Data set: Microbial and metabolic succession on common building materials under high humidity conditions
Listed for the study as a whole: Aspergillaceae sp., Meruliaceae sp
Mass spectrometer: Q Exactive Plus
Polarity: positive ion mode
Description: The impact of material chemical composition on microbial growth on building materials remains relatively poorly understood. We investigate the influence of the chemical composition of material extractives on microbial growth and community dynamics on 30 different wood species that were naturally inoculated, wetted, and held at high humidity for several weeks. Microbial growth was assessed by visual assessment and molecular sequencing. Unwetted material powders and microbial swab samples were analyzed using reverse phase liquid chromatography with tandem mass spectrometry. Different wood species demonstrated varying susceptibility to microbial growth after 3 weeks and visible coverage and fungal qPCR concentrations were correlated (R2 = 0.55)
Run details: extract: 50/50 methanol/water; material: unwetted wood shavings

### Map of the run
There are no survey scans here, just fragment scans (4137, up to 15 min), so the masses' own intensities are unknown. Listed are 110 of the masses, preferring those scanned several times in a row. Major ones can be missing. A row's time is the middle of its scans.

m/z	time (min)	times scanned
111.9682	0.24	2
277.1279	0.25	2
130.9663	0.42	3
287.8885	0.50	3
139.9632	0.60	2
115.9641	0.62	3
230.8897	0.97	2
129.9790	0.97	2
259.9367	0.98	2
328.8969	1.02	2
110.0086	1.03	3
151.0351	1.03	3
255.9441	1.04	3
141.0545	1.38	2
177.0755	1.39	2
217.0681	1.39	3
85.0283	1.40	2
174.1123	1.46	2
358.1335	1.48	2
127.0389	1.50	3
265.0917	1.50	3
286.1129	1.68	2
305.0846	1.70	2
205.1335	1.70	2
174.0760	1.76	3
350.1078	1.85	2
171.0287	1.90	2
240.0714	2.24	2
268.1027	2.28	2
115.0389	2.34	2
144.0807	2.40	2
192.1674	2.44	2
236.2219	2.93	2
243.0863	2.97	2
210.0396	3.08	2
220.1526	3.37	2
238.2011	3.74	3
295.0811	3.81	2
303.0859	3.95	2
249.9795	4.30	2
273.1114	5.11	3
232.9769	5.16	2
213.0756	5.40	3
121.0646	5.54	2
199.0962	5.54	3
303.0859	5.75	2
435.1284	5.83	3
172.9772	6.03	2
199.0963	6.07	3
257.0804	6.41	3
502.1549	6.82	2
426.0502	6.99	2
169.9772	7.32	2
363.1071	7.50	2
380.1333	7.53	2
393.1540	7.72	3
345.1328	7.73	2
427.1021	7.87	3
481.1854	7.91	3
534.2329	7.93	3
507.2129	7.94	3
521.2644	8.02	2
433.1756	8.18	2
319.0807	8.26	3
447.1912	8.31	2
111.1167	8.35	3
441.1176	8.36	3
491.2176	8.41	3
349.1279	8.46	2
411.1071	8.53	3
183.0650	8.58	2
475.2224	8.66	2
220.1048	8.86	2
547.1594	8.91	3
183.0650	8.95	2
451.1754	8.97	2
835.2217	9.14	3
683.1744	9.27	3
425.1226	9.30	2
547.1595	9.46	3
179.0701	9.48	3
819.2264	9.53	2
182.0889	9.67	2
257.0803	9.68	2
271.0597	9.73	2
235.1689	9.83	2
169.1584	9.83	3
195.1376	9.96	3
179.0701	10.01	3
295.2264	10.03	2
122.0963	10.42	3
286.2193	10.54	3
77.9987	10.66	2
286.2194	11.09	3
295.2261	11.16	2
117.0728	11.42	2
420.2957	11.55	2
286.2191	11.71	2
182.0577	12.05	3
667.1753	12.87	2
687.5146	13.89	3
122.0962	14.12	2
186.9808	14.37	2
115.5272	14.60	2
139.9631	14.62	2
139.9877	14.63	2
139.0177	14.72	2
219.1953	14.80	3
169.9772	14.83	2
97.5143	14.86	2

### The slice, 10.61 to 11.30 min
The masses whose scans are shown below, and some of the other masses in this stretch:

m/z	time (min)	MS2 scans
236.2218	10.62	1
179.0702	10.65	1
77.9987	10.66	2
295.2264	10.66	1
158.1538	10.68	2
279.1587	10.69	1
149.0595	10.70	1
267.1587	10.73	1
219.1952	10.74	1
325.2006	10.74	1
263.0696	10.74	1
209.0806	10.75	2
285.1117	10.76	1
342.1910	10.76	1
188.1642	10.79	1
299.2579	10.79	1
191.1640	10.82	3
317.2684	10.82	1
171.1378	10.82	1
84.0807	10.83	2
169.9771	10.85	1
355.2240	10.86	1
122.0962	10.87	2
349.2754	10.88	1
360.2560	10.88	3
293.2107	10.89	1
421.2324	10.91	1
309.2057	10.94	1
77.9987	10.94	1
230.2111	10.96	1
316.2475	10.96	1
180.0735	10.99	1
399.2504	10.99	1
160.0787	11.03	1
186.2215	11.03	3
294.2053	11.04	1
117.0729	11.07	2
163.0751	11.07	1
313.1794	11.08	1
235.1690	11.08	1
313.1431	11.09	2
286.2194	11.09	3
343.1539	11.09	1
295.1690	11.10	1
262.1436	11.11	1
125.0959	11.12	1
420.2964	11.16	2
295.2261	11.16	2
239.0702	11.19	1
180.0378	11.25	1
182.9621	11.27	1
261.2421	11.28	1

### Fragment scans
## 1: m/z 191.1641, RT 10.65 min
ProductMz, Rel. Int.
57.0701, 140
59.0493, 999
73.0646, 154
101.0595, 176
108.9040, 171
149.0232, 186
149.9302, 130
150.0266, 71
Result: Likely formula C10H22O3 ([M+H]+, ion C10H23O3+). Likely class: Organooxygen compounds.
Peak formulas, by exact mass: 101.0595 = C5H9O2+ | 73.0646 = C4H9O+ | 59.0493 = C3H7O+ | 57.0701 = C4H9+
Chance of each structure for C10H22O3 [M+H]+: 1-(1-butoxypropan-2-yloxy)propan-2-ol, CCCCOCC(C)OCC(C)O, p=17% | 3-(3-butoxypropoxy)propan-1-ol, CCCCOCCCOCCCO (in silico), p=3% | other, p=80%

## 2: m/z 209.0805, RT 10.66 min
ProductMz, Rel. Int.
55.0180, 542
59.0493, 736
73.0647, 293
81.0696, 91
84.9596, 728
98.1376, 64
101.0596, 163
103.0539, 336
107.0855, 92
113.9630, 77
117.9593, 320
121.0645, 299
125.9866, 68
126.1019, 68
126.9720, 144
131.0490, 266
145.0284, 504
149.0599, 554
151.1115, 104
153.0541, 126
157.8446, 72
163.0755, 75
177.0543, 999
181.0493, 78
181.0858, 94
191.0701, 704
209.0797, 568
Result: The ion is C11H13O4+.
Peak formulas, by exact mass: 209.0797 = C11H13O4+ (precursor) | 191.0701 = C11H11O3+ (H2O lost) | 181.0858 = C10H13O3+ (CO lost) | 181.0493 = C9H9O4+ (C2H4 lost) | 177.0543 = C10H9O3+ (CH4O lost) | 163.0755 = C10H11O2+ (CH2O2 lost) | 153.0541 = C8H9O3+ (C3H4O lost) | 149.0599 = C9H9O2+ (C2H4O2 lost) | 145.0284 = C9H5O2+ | 131.0490 = C9H7O+ (C2H6O3 lost) | 121.0645 = C8H9O+ (C3H4O3 lost) | 107.0855 = C8H11+ | 103.0539 = C8H7+ | 101.0596 = C5H9O2+ | 81.0696 = C6H9+ | 73.0647 = C4H9O+ | 59.0493 = C3H7O+ | 55.0180 = C3H3O+
Chance of each structure for C11H12O4 [M+H]+: Sinapaldehyde, COc1cc(C=CC=O)cc(OC)c1O, p=19% | Methyl ferulate, COC(=O)C=Cc1ccc(O)c(OC)c1, p=6% | other, p=75%

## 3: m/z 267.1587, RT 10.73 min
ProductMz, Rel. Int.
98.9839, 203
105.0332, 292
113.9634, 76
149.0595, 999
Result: Tentatively 2-(2-butoxyethoxy)ethyl benzoate, CCCCOCCOCCOC(=O)c1ccccc1 (C15H22O4, [M+H]+). Likely class: Benzene and substituted derivatives.
Peak formulas, by exact mass: 149.0595 = C9H9O2+ | 105.0332 = C7H5O+
Chance of each structure for C15H22O4 [M+H]+: 2-(2-butoxyethoxy)ethyl benzoate, CCCCOCCOCCOC(=O)c1ccccc1, p=67% | other, p=33%

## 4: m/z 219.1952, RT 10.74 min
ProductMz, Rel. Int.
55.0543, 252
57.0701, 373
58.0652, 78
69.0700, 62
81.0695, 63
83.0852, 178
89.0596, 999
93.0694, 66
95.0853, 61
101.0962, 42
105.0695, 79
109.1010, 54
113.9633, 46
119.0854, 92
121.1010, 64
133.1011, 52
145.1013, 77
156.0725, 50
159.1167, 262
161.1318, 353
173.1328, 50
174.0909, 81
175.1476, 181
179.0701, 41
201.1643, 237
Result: Likely formula C12H26O3 ([M+H]+, ion C12H27O3+).
Peak formulas, by exact mass: 121.1010 = C9H13+ | 109.1010 = C8H13+ | 101.0962 = C6H13O+ | 95.0853 = C7H11+ | 93.0694 = C7H9+ | 83.0852 = C6H11+ | 81.0695 = C6H9+ | 69.0700 = C5H9+ | 57.0701 = C4H9+ | 55.0543 = C4H7+

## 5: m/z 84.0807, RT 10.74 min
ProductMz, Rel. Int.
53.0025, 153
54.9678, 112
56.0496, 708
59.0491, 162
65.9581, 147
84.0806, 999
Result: Likely formula C5H9N ([M+H]+, ion C5H10N+).
Peak formulas, by exact mass: 84.0806 = C5H10N+ (precursor) | 56.0496 = C3H6N+ (C2H4 lost)
Chance of each structure for C5H9N [M+H]+: Pentanenitrile, CCCCC#N, p=25% | 2-Methylbutyronitrile, CCC(C)C#N, p=7% | 1-methyl-1-azaspiro[2.2]pentane, CN1CC12CC2, p=4% | other, p=64%

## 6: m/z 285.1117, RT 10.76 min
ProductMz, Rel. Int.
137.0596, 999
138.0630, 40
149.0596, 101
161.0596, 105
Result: Tentatively 3,9-Dimethoxypterocarpan, COc1ccc2c(c1)OC1c3ccc(OC)cc3OCC21 or a related isomer (C17H16O4, [M+H]+). Likely class: Isoflavonoids.
Peak formulas, by exact mass: 161.0596 = C10H9O2+ | 149.0596 = C9H9O2+ | 137.0596 = C8H9O2+

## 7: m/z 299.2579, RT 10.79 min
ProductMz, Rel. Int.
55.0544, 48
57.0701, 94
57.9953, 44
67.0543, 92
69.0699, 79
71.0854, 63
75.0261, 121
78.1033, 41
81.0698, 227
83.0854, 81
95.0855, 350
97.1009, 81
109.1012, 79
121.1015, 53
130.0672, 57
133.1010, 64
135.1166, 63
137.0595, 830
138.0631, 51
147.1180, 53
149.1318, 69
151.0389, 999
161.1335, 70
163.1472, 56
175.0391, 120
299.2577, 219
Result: Likely formula C18H34O3 ([M+H]+, ion C18H35O3+).

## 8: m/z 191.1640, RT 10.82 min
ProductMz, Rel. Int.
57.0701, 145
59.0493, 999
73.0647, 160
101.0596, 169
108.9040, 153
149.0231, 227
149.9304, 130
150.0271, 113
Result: Likely formula C10H22O3 ([M+H]+, ion C10H23O3+). Likely class: Organooxygen compounds.
Peak formulas, by exact mass: 101.0596 = C5H9O2+ | 73.0647 = C4H9O+ | 59.0493 = C3H7O+ | 57.0701 = C4H9+
Chance of each structure for C10H22O3 [M+H]+: 1-(1-butoxypropan-2-yloxy)propan-2-ol, CCCCOCC(C)OCC(C)O, p=17% | 3-(3-butoxypropoxy)propan-1-ol, CCCCOCCCOCCCO (in silico), p=3% | other, p=80%

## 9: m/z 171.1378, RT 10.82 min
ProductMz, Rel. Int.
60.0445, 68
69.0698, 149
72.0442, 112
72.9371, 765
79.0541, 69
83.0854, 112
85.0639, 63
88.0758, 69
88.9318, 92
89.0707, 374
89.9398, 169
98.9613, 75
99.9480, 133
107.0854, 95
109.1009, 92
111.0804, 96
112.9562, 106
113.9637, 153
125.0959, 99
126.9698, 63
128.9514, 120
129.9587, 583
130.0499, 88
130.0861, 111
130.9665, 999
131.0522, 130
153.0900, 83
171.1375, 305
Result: Likely formula C10H18O2 ([M+H]+, ion C10H19O2+). Much of the strong signal is not assigned to this ion.

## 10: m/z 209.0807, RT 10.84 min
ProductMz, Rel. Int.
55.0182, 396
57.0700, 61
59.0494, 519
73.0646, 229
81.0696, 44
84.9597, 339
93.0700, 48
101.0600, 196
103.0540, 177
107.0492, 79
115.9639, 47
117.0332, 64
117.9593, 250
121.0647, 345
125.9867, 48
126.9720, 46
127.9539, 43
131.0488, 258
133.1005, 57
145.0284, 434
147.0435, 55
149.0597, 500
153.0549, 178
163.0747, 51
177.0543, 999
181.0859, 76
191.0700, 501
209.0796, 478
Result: The ion is C11H13O4+.
Peak formulas, by exact mass: 209.0796 = C11H13O4+ (precursor) | 191.0700 = C11H11O3+ (H2O lost) | 181.0859 = C10H13O3+ (CO lost) | 177.0543 = C10H9O3+ (CH4O lost) | 163.0747 = C10H11O2+ (CH2O2 lost) | 153.0549 = C8H9O3+ (C3H4O lost) | 149.0597 = C9H9O2+ (C2H4O2 lost) | 147.0435 = C9H7O2+ (C2H6O2 lost) | 145.0284 = C9H5O2+ | 131.0488 = C9H7O+ (C2H6O3 lost) | 121.0647 = C8H9O+ (C3H4O3 lost) | 117.0332 = C8H5O+ (C3H8O3 lost) | 107.0492 = C7H7O+ | 103.0540 = C8H7+ | 101.0600 = C5H9O2+ | 93.0700 = C7H9+ | 81.0696 = C6H9+ | 73.0646 = C4H9O+ | 59.0494 = C3H7O+ | 57.0700 = C4H9+ | 55.0182 = C3H3O+
Chance of each structure for C11H12O4 [M+H]+: Sinapaldehyde, COc1cc(C=CC=O)cc(OC)c1O, p=19% | Methyl ferulate, COC(=O)C=Cc1ccc(O)c(OC)c1, p=6% | other, p=75%

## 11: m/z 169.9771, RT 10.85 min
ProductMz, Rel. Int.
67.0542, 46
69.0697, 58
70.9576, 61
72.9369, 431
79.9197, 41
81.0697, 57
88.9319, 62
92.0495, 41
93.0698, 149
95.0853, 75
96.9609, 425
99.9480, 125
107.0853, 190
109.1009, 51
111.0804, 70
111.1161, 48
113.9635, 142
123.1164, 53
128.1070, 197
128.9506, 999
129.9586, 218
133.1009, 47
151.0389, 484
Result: Probably not a sample metabolite as such: iron adduct ion, FeC4H6N2O2+.

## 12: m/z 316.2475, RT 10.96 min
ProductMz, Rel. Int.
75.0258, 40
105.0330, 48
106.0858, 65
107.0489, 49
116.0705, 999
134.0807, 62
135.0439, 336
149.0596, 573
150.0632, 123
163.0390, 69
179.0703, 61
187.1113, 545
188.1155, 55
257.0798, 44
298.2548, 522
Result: Ion formula probably C17H34NO4+.
Peak formulas, by exact mass: 149.0596 = C9H9O2+ | 135.0439 = C8H7O2+ | 134.0807 = C5H12NO3+ | 116.0705 = C5H10NO2+ | 107.0489 = C7H7O+ | 106.0858 = C4H12NO2+ | 105.0330 = C7H5O+

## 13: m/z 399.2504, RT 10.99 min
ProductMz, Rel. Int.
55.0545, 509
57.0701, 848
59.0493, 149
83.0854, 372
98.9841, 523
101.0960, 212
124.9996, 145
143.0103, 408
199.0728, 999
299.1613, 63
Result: Tri(butoxyethyl)phosphate, C18H39O7P, [M+H]+, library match (level 2). SMILES CCCCOCCOP(=O)(OCCOCCCC)OCCOCCCC.
Peak formulas, by exact mass: 299.1613 = C12H28O6P+ | 199.0728 = C6H16O5P+ | 143.0103 = C2H8O5P+ | 124.9996 = C2H6O4P+ | 101.0960 = C6H13O+ | 98.9841 = H4O4P+ | 83.0854 = C6H11+ | 59.0493 = C3H7O+ | 57.0701 = C4H9+ | 55.0545 = C4H7+

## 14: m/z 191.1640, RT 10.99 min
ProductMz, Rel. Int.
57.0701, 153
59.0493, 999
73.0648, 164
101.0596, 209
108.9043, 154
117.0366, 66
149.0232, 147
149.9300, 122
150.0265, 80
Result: Likely formula C10H22O3 ([M+H]+, ion C10H23O3+). Likely class: Organooxygen compounds.
Peak formulas, by exact mass: 101.0596 = C5H9O2+ | 73.0648 = C4H9O+ | 59.0493 = C3H7O+ | 57.0701 = C4H9+
Chance of each structure for C10H22O3 [M+H]+: 1-(1-butoxypropan-2-yloxy)propan-2-ol, CCCCOCC(C)OCC(C)O, p=17% | 3-(3-butoxypropoxy)propan-1-ol, CCCCOCCCOCCCO (in silico), p=3% | other, p=80%

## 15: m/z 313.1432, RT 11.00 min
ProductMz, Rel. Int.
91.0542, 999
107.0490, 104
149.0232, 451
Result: [M+H]+ of C19H20O4: Benzyl butyl phthalate, CCCCOC(=O)c1ccccc1C(=O)OCc1ccccc1, or an isomer much like it.
Peak formulas, by exact mass: 149.0232 = C8H5O3+ | 107.0490 = C7H7O+ | 91.0542 = C7H7+
Chance of each structure for C19H20O4 [M+H]+: Benzyl butyl phthalate, CCCCOC(=O)c1ccccc1C(=O)OCc1ccccc1, p=43% | other, p=57%

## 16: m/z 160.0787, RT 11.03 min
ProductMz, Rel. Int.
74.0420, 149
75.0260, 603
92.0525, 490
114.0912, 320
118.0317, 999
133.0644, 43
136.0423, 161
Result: Ion formula probably C7H14NOS+.
Peak formulas, by exact mass: 118.0317 = C4H8NOS+ (C3H6 lost) | 114.0912 = C6H12NO+ (CH2S lost) | 92.0525 = C3H10NS+ (C4H4O lost) | 75.0260 = C3H7S+ (C4H7NO lost)

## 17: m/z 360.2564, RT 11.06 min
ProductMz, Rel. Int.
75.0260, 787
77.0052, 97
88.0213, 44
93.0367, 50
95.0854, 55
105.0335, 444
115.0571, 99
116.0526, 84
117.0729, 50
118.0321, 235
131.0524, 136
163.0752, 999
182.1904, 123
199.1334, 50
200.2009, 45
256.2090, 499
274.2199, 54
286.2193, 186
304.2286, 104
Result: C19H38NO3S+ fits the precursor's mass; [M+H]+ of C19H37NO3S. Structure not assigned.
Peak formulas, by exact mass: 304.2286 = C16H34NO2S+ (C3H4O lost) | 286.2193 = C16H32NOS+ (C3H6O2 lost) | 274.2199 = C15H32NOS+ (C4H6O2 lost) | 256.2090 = C15H30NS+ | 200.2009 = C12H26NO+ | 199.1334 = C11H19O3+ | 182.1904 = C12H24N+ | 163.0752 = C10H11O2+ | 131.0524 = C6H11OS+ | 118.0321 = C4H8NOS+ | 117.0729 = C6H13S+ | 116.0526 = C5H10NS+ | 115.0571 = C6H11S+ | 105.0335 = C7H5O+ | 95.0854 = C7H11+ | 93.0367 = C3H9OS+ | 88.0213 = C3H6NS+ | 77.0052 = C2H5OS+ | 75.0260 = C3H7S+

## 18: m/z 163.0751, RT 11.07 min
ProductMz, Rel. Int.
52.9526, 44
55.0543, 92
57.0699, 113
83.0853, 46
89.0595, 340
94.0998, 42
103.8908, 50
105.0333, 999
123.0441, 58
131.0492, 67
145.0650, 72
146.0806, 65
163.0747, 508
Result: The ion is C10H11O2+. Possibly formed in the source.
Peak formulas, by exact mass: 163.0747 = C10H11O2+ (precursor) | 145.0650 = C10H9O+ (H2O lost) | 131.0492 = C9H7O+ (CH4O lost) | 123.0441 = C7H7O2+ (C3H4 lost) | 105.0333 = C7H5O+ (C3H6O lost) | 55.0543 = C4H7+

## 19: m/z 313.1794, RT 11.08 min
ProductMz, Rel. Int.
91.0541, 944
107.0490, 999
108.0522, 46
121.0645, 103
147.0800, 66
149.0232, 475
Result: Ion formula probably C20H25O3+.
Peak formulas, by exact mass: 149.0232 = C8H5O3+ | 147.0800 = C10H11O+ | 121.0645 = C8H9O+ | 107.0490 = C7H7O+ | 91.0541 = C7H7+

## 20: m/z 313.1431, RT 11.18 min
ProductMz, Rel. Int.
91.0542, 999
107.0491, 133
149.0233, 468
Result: [M+H]+ of C19H20O4: Benzyl butyl phthalate, CCCCOC(=O)c1ccccc1C(=O)OCc1ccccc1, or an isomer much like it. Likely class: Benzene and substituted derivatives.
Peak formulas, by exact mass: 149.0233 = C8H5O3+ | 107.0491 = C7H7O+ | 91.0542 = C7H7+
Chance of each structure for C19H20O4 [M+H]+: Benzyl butyl phthalate, CCCCOC(=O)c1ccccc1C(=O)OCc1ccccc1, p=42% | other, p=58%

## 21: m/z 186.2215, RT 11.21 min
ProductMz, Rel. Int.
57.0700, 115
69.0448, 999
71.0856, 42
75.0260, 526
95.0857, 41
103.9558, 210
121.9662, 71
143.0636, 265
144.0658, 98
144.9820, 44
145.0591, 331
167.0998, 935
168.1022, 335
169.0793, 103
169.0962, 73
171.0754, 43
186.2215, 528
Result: Ion formula probably C12H28N+. This spectrum alone may not be enough to confirm it. Much of the strong signal is not assigned to this ion.

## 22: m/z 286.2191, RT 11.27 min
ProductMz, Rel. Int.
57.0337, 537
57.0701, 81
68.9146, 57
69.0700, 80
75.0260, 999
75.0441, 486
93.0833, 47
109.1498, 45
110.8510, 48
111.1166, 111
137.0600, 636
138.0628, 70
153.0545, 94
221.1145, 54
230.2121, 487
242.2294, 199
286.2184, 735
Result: Mass differences fit CO2 to 242.2294. By mass alone: 111.1166 C8H15+, 75.0441 C3H7O2+, 69.0700 C5H9+, 57.0701 C4H9+, 57.0337 C3H5O+.

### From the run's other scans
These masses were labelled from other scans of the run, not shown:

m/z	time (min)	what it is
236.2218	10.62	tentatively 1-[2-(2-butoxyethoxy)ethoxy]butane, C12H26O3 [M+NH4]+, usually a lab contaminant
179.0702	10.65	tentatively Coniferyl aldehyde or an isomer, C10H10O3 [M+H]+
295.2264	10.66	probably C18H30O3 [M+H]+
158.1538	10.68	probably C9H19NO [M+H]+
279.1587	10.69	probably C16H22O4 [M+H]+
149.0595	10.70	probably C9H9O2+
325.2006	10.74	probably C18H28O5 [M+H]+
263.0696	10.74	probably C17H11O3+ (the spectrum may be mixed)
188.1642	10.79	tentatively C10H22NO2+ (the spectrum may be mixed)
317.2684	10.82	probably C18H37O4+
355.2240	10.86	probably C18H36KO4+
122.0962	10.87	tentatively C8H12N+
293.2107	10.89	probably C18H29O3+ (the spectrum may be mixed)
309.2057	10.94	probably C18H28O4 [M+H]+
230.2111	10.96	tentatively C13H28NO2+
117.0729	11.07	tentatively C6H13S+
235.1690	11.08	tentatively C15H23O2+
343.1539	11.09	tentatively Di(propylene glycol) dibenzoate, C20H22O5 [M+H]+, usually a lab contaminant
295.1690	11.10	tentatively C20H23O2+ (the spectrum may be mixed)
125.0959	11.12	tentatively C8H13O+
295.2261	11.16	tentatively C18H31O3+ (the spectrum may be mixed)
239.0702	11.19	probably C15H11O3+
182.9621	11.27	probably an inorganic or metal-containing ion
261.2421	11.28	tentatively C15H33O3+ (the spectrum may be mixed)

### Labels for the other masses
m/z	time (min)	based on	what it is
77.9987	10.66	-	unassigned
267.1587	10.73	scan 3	tentatively 2-(2-butoxyethoxy)ethyl benzoate, C15H22O4 [M+H]+, usually a lab contaminant
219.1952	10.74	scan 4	probably C12H26O3 [M+H]+
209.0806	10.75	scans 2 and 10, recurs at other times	C11H13O4+ (perhaps background, or a peak's tail)
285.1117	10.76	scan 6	tentatively 3,9-Dimethoxypterocarpan or an isomer, C17H16O4 [M+H]+
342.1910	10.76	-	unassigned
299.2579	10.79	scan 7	probably C18H34O3 [M+H]+
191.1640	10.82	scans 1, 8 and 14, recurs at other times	probably C10H22O3 [M+H]+ (perhaps background, or a peak's tail)
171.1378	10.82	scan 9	probably C10H18O2 [M+H]+ (the spectrum may be mixed)
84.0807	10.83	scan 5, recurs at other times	probably C5H9N [M+H]+ (perhaps background, or a peak's tail)
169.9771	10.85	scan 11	probably an iron adduct ion
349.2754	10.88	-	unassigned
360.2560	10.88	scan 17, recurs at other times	probably C19H37NO3S [M+H]+ (perhaps background, or a peak's tail)
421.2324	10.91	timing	probably [M+Na]+ of the molecule that gives 399.2504 (putatively Tri(butoxyethyl)phosphate), usually a lab contaminant
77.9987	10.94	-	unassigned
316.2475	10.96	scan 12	tentatively C17H34NO4+
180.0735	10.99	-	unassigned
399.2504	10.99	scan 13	putatively Tri(butoxyethyl)phosphate, C18H39O7P [M+H]+, usually a lab contaminant
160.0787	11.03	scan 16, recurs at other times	tentatively C7H14NOS+ (perhaps background, or a peak's tail)
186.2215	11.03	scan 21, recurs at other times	tentatively C12H28N+ (the spectrum may be mixed) (perhaps background, or a peak's tail)
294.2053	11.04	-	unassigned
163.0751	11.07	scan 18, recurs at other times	C10H11O2+ (perhaps background, or a peak's tail)
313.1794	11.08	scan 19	tentatively C20H25O3+
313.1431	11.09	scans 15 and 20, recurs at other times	Benzyl butyl phthalate or an isomer, C19H20O4 [M+H]+, usually a lab contaminant (perhaps background, or a peak's tail)
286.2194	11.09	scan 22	unassigned
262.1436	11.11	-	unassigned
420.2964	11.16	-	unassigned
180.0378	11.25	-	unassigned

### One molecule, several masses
- At 10.99 min, 2 masses probably come from one molecule, putatively Tri(butoxyethyl)phosphate (C18H39O7P), usually a lab contaminant: 399.2504 [M+H]+ and 421.2324 [M+Na]+.